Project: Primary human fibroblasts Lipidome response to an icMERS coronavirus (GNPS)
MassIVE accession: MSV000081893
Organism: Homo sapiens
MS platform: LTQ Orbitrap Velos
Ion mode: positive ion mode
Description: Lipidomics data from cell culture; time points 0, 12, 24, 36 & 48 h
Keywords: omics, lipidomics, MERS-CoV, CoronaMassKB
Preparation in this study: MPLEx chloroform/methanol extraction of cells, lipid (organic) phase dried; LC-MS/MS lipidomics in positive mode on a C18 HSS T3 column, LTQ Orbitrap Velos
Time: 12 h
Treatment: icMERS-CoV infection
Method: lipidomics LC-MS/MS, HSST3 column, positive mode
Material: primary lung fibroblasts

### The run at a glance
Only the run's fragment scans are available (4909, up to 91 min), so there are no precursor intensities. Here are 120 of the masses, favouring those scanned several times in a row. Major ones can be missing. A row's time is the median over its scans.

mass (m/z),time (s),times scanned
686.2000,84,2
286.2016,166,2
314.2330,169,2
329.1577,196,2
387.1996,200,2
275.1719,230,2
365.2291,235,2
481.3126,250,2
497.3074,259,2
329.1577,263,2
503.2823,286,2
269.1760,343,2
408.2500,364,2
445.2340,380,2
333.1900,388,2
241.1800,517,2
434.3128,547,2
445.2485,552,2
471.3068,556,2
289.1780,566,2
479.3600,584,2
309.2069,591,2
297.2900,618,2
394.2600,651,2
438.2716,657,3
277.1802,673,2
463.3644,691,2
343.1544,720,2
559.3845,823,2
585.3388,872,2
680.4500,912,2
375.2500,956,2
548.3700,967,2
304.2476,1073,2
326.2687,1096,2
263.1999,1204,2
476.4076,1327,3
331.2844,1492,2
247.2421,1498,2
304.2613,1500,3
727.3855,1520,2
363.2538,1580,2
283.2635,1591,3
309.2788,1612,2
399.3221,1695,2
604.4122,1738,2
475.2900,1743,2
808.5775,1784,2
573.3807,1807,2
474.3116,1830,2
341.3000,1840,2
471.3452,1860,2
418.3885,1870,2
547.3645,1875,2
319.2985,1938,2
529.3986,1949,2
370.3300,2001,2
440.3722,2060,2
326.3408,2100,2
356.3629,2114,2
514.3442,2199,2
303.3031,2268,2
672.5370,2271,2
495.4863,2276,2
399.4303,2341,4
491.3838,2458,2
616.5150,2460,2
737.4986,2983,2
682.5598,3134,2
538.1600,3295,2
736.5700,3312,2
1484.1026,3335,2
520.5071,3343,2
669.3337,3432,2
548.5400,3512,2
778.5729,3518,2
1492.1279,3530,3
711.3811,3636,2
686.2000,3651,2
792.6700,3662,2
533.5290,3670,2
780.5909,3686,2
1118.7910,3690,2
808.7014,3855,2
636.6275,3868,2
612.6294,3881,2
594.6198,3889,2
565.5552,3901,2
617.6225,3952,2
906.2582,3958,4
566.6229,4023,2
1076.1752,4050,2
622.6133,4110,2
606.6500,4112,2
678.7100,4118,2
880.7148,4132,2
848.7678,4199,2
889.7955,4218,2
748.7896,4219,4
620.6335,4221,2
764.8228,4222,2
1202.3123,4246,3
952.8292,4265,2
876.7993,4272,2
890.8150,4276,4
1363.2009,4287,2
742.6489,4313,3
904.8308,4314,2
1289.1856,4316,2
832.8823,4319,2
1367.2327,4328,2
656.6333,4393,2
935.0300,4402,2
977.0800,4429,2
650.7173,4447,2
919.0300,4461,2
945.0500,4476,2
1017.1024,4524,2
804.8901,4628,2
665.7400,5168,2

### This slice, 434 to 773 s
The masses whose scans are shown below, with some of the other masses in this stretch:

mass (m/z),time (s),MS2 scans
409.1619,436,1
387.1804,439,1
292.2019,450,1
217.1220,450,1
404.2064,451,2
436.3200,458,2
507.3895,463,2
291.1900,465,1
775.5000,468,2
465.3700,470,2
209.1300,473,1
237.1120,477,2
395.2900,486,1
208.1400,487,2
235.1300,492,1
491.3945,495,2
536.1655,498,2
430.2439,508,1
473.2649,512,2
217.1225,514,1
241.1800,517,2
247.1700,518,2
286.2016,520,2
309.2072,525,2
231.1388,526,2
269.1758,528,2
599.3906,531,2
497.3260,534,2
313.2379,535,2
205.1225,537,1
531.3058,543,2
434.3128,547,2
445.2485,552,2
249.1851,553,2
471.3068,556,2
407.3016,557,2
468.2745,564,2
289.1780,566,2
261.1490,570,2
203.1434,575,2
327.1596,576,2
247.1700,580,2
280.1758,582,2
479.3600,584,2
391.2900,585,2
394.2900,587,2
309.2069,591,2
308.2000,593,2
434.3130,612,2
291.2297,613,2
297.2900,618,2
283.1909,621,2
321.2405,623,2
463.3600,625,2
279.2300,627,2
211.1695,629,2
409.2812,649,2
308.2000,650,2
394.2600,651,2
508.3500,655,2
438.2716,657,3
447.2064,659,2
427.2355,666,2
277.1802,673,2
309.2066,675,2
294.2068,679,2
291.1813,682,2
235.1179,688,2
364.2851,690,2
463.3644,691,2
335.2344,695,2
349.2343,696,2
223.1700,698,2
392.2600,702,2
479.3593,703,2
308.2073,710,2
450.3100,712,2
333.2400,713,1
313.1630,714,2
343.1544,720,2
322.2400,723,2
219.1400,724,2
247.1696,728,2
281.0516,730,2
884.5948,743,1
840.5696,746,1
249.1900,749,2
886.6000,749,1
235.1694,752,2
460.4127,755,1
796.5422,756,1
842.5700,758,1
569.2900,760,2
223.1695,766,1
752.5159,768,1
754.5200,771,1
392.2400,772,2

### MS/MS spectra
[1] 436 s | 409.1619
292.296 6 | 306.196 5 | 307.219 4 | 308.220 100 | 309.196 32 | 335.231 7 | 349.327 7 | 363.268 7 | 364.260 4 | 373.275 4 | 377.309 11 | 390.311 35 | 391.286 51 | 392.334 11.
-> The ion is C22H26NaO6+. Another ion of the same compound would help confirm this.

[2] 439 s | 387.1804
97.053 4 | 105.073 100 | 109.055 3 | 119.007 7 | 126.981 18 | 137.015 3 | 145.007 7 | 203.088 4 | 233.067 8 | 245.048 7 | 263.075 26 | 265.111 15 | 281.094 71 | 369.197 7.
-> Tentative composition C22H27O6+. Another ion of the same compound would help confirm this. Much of the strong signal is not assigned to this ion.

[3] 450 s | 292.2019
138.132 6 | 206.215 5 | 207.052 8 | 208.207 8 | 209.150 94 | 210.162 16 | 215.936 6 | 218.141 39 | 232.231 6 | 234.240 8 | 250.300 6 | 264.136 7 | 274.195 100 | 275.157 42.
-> Likely formula C16H25N3O2 ([M+H]+, ion C16H26N3O2+). Estimated probability 0.91. Class: Organonitrogen compounds. This scan alone may not settle the call.
Annotated peaks:
208.207: C14H26N+ (C2N2O2 lost)

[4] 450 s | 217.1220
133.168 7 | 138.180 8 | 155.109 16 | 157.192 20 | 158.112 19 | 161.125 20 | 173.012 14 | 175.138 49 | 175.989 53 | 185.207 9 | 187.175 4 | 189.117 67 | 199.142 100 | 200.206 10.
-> The ion is C14H17O2+. This scan alone may not settle the call. Much of the strong signal is not assigned to this ion.

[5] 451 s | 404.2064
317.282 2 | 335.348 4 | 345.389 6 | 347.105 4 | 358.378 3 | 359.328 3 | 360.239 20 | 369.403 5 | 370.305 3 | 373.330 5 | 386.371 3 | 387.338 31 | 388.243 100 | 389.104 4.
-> Tentative composition C22H30NO6+. This scan alone may not settle the call. Much of the strong signal is not assigned to this ion.

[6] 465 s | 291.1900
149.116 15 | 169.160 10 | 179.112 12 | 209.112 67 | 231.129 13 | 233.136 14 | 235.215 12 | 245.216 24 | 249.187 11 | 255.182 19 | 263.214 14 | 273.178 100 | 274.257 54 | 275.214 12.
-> Mass differences fit H2O to 273.178. By mass alone: 149.116 C7H17O3+.

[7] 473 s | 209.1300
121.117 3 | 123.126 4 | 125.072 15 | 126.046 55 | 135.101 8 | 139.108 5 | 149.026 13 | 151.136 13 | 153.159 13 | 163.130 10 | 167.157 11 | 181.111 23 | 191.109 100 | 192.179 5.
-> The ion is C11H17N2O2+. This scan alone may not settle the call. Much of the strong signal is not assigned to this ion.

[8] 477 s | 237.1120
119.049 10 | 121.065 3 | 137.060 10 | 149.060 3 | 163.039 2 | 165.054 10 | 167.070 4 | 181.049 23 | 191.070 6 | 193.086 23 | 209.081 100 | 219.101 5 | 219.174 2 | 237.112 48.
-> Likely formula C13H16O4 ([M+H]+, ion C13H17O4+). Estimated probability 0.76.
Annotated peaks:
237.112: C13H17O4+ (precursor)
219.101: C13H15O3+ (H2O lost)
209.081: C11H13O4+ (C2H4 lost)
193.086: C11H13O3+ (C2H4O lost)
191.070: C11H11O3+ (C2H6O lost)
181.049: C9H9O4+ (C4H8 lost)
165.054: C9H9O3+ (C4H8O lost)
137.060: C8H9O2+ (C5H8O2 lost)
119.049: C8H7O+ (C5H10O3 lost)

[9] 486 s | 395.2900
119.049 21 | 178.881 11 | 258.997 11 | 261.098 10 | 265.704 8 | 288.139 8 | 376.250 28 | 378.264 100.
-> The ion is C22H39N2O4+. This scan alone may not settle the call. Estimated probability 0.93.
Annotated peaks:
378.264: C22H36NO4+ (NH3 lost)
119.049: C8H7O+

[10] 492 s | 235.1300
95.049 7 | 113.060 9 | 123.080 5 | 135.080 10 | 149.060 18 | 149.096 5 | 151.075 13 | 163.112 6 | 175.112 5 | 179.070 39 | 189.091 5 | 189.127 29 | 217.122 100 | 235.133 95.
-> Likely formula C14H18O3 ([M+H]+, ion C14H19O3+). Estimated probability 0.83.
Annotated peaks:
235.133: C14H19O3+ (precursor)
217.122: C14H17O2+ (H2O lost)
189.127: C13H17O+ (CH2O2 lost)
189.091: C12H13O2+ (C2H6O lost)
179.070: C10H11O3+ (C4H8 lost)
175.112: C12H15O+ (C2H4O2 lost)
163.112: C11H15O+ (C3H4O2 lost)
151.075: C9H11O2+ (C5H8O lost)
149.096: C10H13O+ (C4H6O2 lost)
149.060: C9H9O2+ (C5H10O lost)
135.080: C9H11O+ (C5H8O2 lost)
123.080: C8H11O+ (C6H8O2 lost)
113.060: C6H9O2+ (C8H10O lost)
95.049: C6H7O+ (C8H12O2 lost)

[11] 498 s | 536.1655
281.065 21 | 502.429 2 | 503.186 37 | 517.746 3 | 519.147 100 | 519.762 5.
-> Likely siloxane background ion. This scan alone may not settle the call. Estimated probability 0.93.

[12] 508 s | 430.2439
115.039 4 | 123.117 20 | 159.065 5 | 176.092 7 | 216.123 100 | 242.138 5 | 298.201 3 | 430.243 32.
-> Tentatively COC(=O)CCC(=O)OCCN1C(C)(C)CC(OC(=O)CCC(=O)OC)CC1(C)C (C21H35NO8, [M+H]+). Estimated probability 0.69. Class: Carboxylic acids and derivatives.
Annotated peaks:
430.243: C21H36NO8+ (precursor)
242.138: C12H20NO4+ (C9H16O4 lost)
216.123: C10H18NO4+
176.092: C7H14NO4+
159.065: C7H11O4+
123.117: C9H15+
Ranked candidates for C21H35NO8 [M+H]+:
COC(=O)CCC(=O)OCCN1C(C)(C)CC(OC(=O)CCC(=O)OC)CC1(C)C: 0.69
CC1(C)CC(OC(=O)CCCC(=O)O)CC(C)(C)N1CCOC(=O)CCCC(=O)O (in silico): 0.03
not listed: 0.28

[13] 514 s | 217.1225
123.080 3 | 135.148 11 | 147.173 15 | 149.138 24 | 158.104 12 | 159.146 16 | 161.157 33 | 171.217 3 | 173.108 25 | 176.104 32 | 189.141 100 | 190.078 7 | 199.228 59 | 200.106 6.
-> The ion is C14H17O2+. This scan alone may not settle the call. Much of the strong signal is not assigned to this ion.

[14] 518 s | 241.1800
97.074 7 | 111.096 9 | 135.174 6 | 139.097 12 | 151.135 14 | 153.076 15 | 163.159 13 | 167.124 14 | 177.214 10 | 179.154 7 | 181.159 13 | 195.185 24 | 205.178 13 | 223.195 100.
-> The ion is C14H25O3+. This scan alone may not settle the call. Much of the strong signal is not assigned to this ion.

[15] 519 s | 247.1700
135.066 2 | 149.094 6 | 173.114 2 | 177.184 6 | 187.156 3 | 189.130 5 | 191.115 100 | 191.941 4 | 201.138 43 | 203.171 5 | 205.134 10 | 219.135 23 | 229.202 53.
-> The ion is C16H23O2+. This scan alone may not settle the call. Much of the strong signal is not assigned to this ion.

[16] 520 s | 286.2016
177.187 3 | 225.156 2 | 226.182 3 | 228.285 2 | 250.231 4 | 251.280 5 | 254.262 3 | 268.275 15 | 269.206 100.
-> The ion is C15H28NO4+. This scan alone may not settle the call. Much of the strong signal is not assigned to this ion.

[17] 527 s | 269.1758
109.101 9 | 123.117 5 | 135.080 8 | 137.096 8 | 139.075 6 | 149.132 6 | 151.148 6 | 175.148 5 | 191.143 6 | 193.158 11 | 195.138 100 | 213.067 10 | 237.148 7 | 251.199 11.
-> Likely formula C15H24O4 ([M+H]+, ion C15H25O4+). Estimated probability 0.89.
Annotated peaks:
237.148: C14H21O3+ (CH4O lost)
195.138: C12H19O2+ (C3H6O2 lost)
193.158: C13H21O+ (C2H4O3 lost)
191.143: C13H19O+ (C2H6O3 lost)
175.148: C13H19+ (C2H6O4 lost)
151.148: C11H19+ (C4H6O4 lost)
149.132: C11H17+ (C4H8O4 lost)
139.075: C8H11O2+ (C7H14O2 lost)
137.096: C9H13O+ (C6H12O3 lost)
135.080: C9H11O+ (C6H14O3 lost)
123.117: C9H15+ (C6H10O4 lost)
109.101: C8H13+ (C7H12O4 lost)

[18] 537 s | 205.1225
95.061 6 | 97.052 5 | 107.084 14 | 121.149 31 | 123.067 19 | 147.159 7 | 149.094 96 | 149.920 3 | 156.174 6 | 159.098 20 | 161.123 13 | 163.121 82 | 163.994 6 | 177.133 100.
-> No annotation.

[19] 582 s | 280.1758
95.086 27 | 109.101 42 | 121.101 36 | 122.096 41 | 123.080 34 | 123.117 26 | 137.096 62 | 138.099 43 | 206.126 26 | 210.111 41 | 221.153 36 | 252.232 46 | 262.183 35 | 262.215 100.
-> By mass alone: 122.096 C8H12N+, 109.101 C8H13+.

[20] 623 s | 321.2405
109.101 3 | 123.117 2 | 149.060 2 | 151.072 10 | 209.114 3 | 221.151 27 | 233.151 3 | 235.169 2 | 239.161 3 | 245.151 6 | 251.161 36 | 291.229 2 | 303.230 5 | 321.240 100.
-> Tentative composition C18H34NaO3+. This spectrum alone may not be enough to confirm it. Estimated probability 0.68.
Annotated peaks:
321.240: C18H34NaO3+ (precursor)
303.230: C18H32NaO2+ (H2O lost)
291.229: C17H32NaO2+ (CH2O lost)
251.161: C13H24NaO3+ (C5H10 lost)
239.161: C12H24NaO3+ (C6H10 lost)
233.151: C13H22NaO2+ (C5H12O lost)
221.151: C12H22NaO2+ (C6H12O lost)
209.114: C10H18NaO3+ (C8H16 lost)
151.072: C7H12NaO2+ (C11H22O lost)
123.117: C9H15+ (C9H19NaO3 lost)
109.101: C8H13+

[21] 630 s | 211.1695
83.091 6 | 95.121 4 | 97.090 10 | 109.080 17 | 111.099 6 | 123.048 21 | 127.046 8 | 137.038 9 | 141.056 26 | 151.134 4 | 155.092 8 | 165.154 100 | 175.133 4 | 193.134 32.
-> The ion is C13H23O2+. This scan alone may not settle the call. Much of the strong signal is not assigned to this ion.

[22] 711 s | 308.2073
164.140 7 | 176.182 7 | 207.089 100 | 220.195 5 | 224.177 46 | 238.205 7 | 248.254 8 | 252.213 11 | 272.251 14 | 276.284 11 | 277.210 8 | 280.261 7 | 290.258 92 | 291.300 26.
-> Tentative composition C14H30NO6+. Another ion of the same compound would help confirm this. Much of the strong signal is not assigned to this ion.

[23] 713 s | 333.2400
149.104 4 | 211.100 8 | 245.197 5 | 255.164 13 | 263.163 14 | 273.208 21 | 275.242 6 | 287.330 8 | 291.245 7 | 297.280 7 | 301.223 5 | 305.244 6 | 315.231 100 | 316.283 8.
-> Mass differences fit H2O to 315.231. Candidate ion formulas, none certain: C16H33N2O5+ 0.19.

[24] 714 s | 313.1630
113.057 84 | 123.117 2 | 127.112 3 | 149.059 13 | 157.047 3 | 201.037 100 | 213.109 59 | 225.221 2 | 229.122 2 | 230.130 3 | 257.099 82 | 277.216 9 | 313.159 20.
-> Likely formula C14H26O6 ([M+Na]+, ion C14H26NaO6+). Estimated probability 0.74.
Annotated peaks:
313.159: C14H26NaO6+ (precursor)
257.099: C10H18NaO6+ (C4H8 lost)
213.109: C9H18NaO4+ (C5H8O2 lost)
201.037: C6H10NaO6+ (C8H16 lost)
149.059: C9H9O2+
113.057: C4H10NaO2+
Ranked candidates for C14H26O6 [M+Na]+:
CC(C)(C)OC(=O)OCCCCOC(=O)OC(C)(C)C (in silico): 0.14
not listed: 0.86

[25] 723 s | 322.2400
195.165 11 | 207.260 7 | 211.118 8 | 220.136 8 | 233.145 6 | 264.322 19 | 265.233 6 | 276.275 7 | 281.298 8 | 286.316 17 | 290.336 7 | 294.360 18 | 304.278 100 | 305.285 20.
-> Tentative composition C19H32NO3+. This scan alone may not settle the call.

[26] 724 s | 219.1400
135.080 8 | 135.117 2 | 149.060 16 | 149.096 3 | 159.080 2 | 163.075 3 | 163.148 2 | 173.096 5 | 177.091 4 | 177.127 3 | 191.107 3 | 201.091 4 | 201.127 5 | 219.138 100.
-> Likely formula C14H18O2 ([M+H]+, ion C14H19O2+). Estimated probability 0.75.
Annotated peaks:
219.138: C14H19O2+ (precursor)
201.127: C14H17O+ (H2O lost)
191.107: C12H15O2+ (C2H4 lost)
177.127: C12H17O+ (C2H2O lost)
177.091: C11H13O2+ (C3H6 lost)
173.096: C12H13O+ (C2H6O lost)
163.148: C12H19+ (C2O2 lost)
163.075: C10H11O2+ (C4H8 lost)
159.080: C11H11O+ (C3H8O lost)
149.096: C10H13O+ (C4H6O lost)
149.060: C9H9O2+ (C5H10 lost)
135.117: C10H15+ (C4H4O2 lost)
135.080: C9H11O+ (C5H8O lost)

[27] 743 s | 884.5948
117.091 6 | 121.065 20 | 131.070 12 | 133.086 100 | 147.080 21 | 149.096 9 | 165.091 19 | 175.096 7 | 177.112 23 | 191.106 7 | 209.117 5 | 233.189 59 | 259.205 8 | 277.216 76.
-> Likely formula C44H82O16 ([M+NH4]+, ion C44H86NO16+). Estimated probability 0.72.
Annotated peaks:
277.216: C18H29O2+
259.205: C18H27O+
233.189: C16H25O+
209.117: C12H17O3+
191.106: C12H15O2+
177.112: C8H17O4+
175.096: C8H15O4+
165.091: C10H13O2+
149.096: C10H13O+
147.080: C10H11O+
133.086: C6H13O3+
131.070: C6H11O3+
121.065: C8H9O+
117.091: C6H13O2+
Ranked candidates for C44H82O16 [M+NH4]+:
CC(C)(C)CC(C)(C)c1ccc(OCCOCCOCCOCCOCCOCCOCCOCCOCCOCCOCCOCCOCCOCCOCCO)cc1: 0.31
CCCCCCCCc1ccc(OCCOCCOCCOCCOCCOCCOCCOCCOCCOCCOCCOCCOCCOCCOCCO)cc1: 0.12
not listed: 0.57

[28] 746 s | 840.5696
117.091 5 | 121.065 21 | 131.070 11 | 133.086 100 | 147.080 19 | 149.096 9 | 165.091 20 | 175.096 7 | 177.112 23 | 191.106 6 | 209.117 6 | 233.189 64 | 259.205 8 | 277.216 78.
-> Tentatively Triton X-100.14, CC(C)(C)CC(C)(C)c1ccc(OCCOCCOCCOCCOCCOCCOCCOCCOCCOCCOCCOCCOCCOCCO)cc1 or a related isomer (C42H78O15, [M+NH4]+). Estimated probability 0.51.
Annotated peaks:
277.216: C18H29O2+
259.205: C18H27O+
233.189: C16H25O+
209.117: C12H17O3+
191.106: C12H15O2+
177.112: C8H17O4+
175.096: C8H15O4+
165.091: C10H13O2+
149.096: C10H13O+
147.080: C10H11O+
133.086: C6H13O3+
131.070: C6H11O3+
121.065: C8H9O+
117.091: C6H13O2+
Ranked candidates for C42H78O15 [M+NH4]+:
Triton X-100.14, CC(C)(C)CC(C)(C)c1ccc(OCCOCCOCCOCCOCCOCCOCCOCCOCCOCCOCCOCCOCCOCCO)cc1: 0.35
CCCCCCCCc1ccc(OCCOCCOCCOCCOCCOCCOCCOCCOCCOCCOCCOCCOCCOCCO)cc1: 0.15
not listed: 0.50

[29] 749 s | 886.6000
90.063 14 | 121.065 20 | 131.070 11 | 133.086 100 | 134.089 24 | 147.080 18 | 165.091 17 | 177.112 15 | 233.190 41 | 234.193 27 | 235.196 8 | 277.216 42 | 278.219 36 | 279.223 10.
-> Tentative composition C44H86NO16+. What was isolated is the M+2 isotope of that ion. Estimated probability 0.62.

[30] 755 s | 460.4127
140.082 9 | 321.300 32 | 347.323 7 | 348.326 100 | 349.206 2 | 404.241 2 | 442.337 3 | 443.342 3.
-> Candidate ion formulas, none certain: C30H54NO2+ 0.51. The first would be C30H53NO2 as [M+H]+.

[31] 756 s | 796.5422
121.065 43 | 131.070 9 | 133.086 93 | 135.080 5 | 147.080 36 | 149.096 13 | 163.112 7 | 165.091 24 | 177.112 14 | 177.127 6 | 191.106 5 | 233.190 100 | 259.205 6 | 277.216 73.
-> Tentatively Triton X-100.13, CC(C)(C)CC(C)(C)c1ccc(OCCOCCOCCOCCOCCOCCOCCOCCOCCOCCOCCOCCOCCO)cc1 or a related isomer (C40H74O14, [M+NH4]+). Estimated probability 0.51.
Annotated peaks:
277.216: C18H29O2+
259.205: C18H27O+
233.190: C16H25O+
191.106: C12H15O2+
177.127: C12H17O+
177.112: C8H17O4+
165.091: C10H13O2+
163.112: C11H15O+
149.096: C10H13O+
147.080: C10H11O+
135.080: C9H11O+
133.086: C6H13O3+
131.070: C6H11O3+
121.065: C8H9O+
Ranked candidates for C40H74O14 [M+NH4]+:
Triton X-100.13, CC(C)(C)CC(C)(C)c1ccc(OCCOCCOCCOCCOCCOCCOCCOCCOCCOCCOCCOCCOCCO)cc1: 0.36
CCCCCCCCc1ccc(OCCOCCOCCOCCOCCOCCOCCOCCOCCOCCOCCOCCOCCO)cc1: 0.13
not listed: 0.51

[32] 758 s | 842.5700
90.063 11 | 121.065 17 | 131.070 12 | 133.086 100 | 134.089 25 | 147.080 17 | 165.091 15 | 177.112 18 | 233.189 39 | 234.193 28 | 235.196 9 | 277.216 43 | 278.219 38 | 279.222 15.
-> Tentative composition C42H82NO15+. What was isolated is the M+2 isotope of that ion. Estimated probability 0.63.

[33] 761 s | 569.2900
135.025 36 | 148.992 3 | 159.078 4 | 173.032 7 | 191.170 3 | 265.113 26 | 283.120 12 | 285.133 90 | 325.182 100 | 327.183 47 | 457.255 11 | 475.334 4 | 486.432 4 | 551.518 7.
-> Likely formula C36H40O6 ([M+H]+, ion C36H41O6+). Estimated probability 0.77. Class: Benzene and substituted derivatives. This scan alone may not settle the call.
Annotated peaks:
327.183: C17H27O6+
325.182: C21H25O3+
285.133: C14H21O6+
Ranked candidates for C36H40O6 [M+H]+:
CC1(C)c2ccc(cc2)OCC(O)COc2ccc(cc2)C(C)(C)c2ccc(cc2)OCC(O)COc2ccc1cc2: 0.22
CC(C)(c1ccc(O)cc1)c1ccc(OCC(O)COc2ccc(C(C)(C)c3ccc(OCC4CO4)cc3)cc2)cc1: 0.18
not listed: 0.60

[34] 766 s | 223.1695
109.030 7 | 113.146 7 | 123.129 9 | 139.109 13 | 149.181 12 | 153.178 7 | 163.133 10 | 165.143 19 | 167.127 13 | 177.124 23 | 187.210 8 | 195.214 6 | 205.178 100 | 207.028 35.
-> Tentative composition C14H23O2+. This scan alone may not settle the call. Much of the strong signal is not assigned to this ion.

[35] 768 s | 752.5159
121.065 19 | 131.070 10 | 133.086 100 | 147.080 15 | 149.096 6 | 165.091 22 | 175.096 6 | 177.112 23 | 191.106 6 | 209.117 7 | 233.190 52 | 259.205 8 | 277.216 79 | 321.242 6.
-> Tentatively CC(C)(C)CC(C)(C)c1ccc(OCCOCCOCCOCCOCCOCCOCCOCCOCCOCCOCCOCCO)cc1 or a related isomer (C38H70O13, [M+NH4]+). Estimated probability 0.51.
Annotated peaks:
321.242: C20H33O3+
277.216: C18H29O2+
259.205: C18H27O+
233.190: C16H25O+
209.117: C12H17O3+
191.106: C12H15O2+
177.112: C8H17O4+
175.096: C8H15O4+
165.091: C10H13O2+
149.096: C10H13O+
147.080: C10H11O+
133.086: C6H13O3+
131.070: C6H11O3+
121.065: C8H9O+
Ranked candidates for C38H70O13 [M+NH4]+:
CC(C)(C)CC(C)(C)c1ccc(OCCOCCOCCOCCOCCOCCOCCOCCOCCOCCOCCOCCO)cc1: 0.32
CCCCCCCCc1ccc(OCCOCCOCCOCCOCCOCCOCCOCCOCCOCCOCCOCCO)cc1: 0.17
not listed: 0.51

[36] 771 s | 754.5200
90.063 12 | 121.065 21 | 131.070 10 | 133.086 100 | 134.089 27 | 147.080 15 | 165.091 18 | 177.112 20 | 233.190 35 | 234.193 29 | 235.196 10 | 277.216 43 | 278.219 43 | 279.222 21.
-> Likely formula C38H70O13 ([M+NH4]+, ion C38H74NO13+). What was isolated is the M+2 isotope of that ion. Estimated probability 0.79.

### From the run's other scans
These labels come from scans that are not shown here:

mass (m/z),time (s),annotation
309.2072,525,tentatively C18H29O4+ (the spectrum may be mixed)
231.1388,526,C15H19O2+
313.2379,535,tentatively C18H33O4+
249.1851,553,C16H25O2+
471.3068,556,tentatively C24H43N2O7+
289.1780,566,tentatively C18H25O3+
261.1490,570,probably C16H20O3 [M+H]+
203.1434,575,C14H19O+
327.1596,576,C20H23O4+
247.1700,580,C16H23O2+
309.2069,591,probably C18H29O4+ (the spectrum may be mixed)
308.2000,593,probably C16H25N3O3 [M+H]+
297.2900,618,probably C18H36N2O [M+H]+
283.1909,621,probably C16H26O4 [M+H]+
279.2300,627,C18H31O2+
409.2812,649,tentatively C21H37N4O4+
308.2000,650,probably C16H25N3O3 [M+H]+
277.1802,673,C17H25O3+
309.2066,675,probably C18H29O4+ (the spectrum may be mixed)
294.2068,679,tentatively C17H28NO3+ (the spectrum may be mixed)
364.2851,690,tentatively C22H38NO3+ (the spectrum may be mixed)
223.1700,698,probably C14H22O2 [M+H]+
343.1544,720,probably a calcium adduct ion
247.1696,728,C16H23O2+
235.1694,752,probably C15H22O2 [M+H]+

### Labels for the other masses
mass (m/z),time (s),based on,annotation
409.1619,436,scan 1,probably C22H26NaO6+
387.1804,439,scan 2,tentatively C22H27O6+ (the spectrum may be mixed)
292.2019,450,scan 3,probably C16H25N3O2 [M+H]+
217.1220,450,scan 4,probably C14H17O2+ (the spectrum may be mixed)
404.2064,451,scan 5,tentatively C22H30NO6+ (the spectrum may be mixed)
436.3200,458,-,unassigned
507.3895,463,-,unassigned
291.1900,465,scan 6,unassigned
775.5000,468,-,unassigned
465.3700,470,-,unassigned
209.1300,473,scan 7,probably C11H17N2O2+ (the spectrum may be mixed)
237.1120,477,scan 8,probably C13H16O4 [M+H]+
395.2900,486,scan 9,probably C22H39N2O4+
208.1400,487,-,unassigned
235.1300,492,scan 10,probably C14H18O3 [M+H]+
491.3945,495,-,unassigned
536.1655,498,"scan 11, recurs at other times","probably a siloxane background ion (perhaps background, or a peak's tail)"
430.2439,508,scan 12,"tentatively COC(=O)CCC(=O)OCCN1C(C)(C)CC(OC(=O)CCC(=O)OC)CC1(C)C, C21H35NO8 [M+H]+, usually a lab contaminant"
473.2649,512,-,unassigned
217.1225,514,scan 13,probably C14H17O2+ (the spectrum may be mixed)
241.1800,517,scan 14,probably C14H25O3+ (the spectrum may be mixed)
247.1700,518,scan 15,probably C16H23O2+ (the spectrum may be mixed)
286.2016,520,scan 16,probably C15H28NO4+ (the spectrum may be mixed)
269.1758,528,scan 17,probably C15H24O4 [M+H]+
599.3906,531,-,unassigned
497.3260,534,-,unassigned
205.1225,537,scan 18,unassigned
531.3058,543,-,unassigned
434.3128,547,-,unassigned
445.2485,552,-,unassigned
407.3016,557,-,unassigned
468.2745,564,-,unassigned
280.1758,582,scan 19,unassigned
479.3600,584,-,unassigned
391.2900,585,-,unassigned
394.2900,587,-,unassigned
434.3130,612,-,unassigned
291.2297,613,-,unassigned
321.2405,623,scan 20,tentatively C18H34NaO3+
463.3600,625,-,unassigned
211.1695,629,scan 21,probably C13H23O2+ (the spectrum may be mixed)
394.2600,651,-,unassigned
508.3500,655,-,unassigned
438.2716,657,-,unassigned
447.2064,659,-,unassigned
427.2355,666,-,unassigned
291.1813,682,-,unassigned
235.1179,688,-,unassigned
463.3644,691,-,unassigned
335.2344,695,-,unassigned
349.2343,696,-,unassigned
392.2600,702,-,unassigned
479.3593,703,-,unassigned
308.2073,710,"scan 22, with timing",probably [M+NH4]+ of the molecule that gives 313.1630 (C14H26O6)
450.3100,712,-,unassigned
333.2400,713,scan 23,unassigned
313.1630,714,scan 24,probably C14H26O6 [M+Na]+
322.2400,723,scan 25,tentatively C19H32NO3+
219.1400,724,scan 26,probably C14H18O2 [M+H]+
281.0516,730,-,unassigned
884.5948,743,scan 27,probably C44H82O16 [M+NH4]+
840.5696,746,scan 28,"tentatively Triton X-100.14 or an isomer, C42H78O15 [M+NH4]+, usually a lab contaminant"
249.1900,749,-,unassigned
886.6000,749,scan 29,perhaps an isotope peak of C44H86NO16+
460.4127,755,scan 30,unassigned
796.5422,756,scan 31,"tentatively Triton X-100.13 or an isomer, C40H74O14 [M+NH4]+, usually a lab contaminant"
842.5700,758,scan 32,perhaps an isotope peak of C42H82NO15+
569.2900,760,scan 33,probably C36H40O6 [M+H]+
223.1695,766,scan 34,tentatively C14H23O2+ (the spectrum may be mixed)
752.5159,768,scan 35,"tentatively CC(C)(C)CC(C)(C)c1ccc(OCCOCCOCCOCCOCCOCCOCCOCCOCCOCCOCCOCCO)cc1 or an isomer, C38H70O13 [M+NH4]+, usually a lab contaminant"
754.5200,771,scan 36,perhaps an isotope peak of C38H74NO13+
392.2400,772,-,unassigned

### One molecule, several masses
- At 714 s, 2 masses probably come from one molecule, C14H26O6: 313.1630 [M+Na]+ and 308.2073 [M+NH4]+.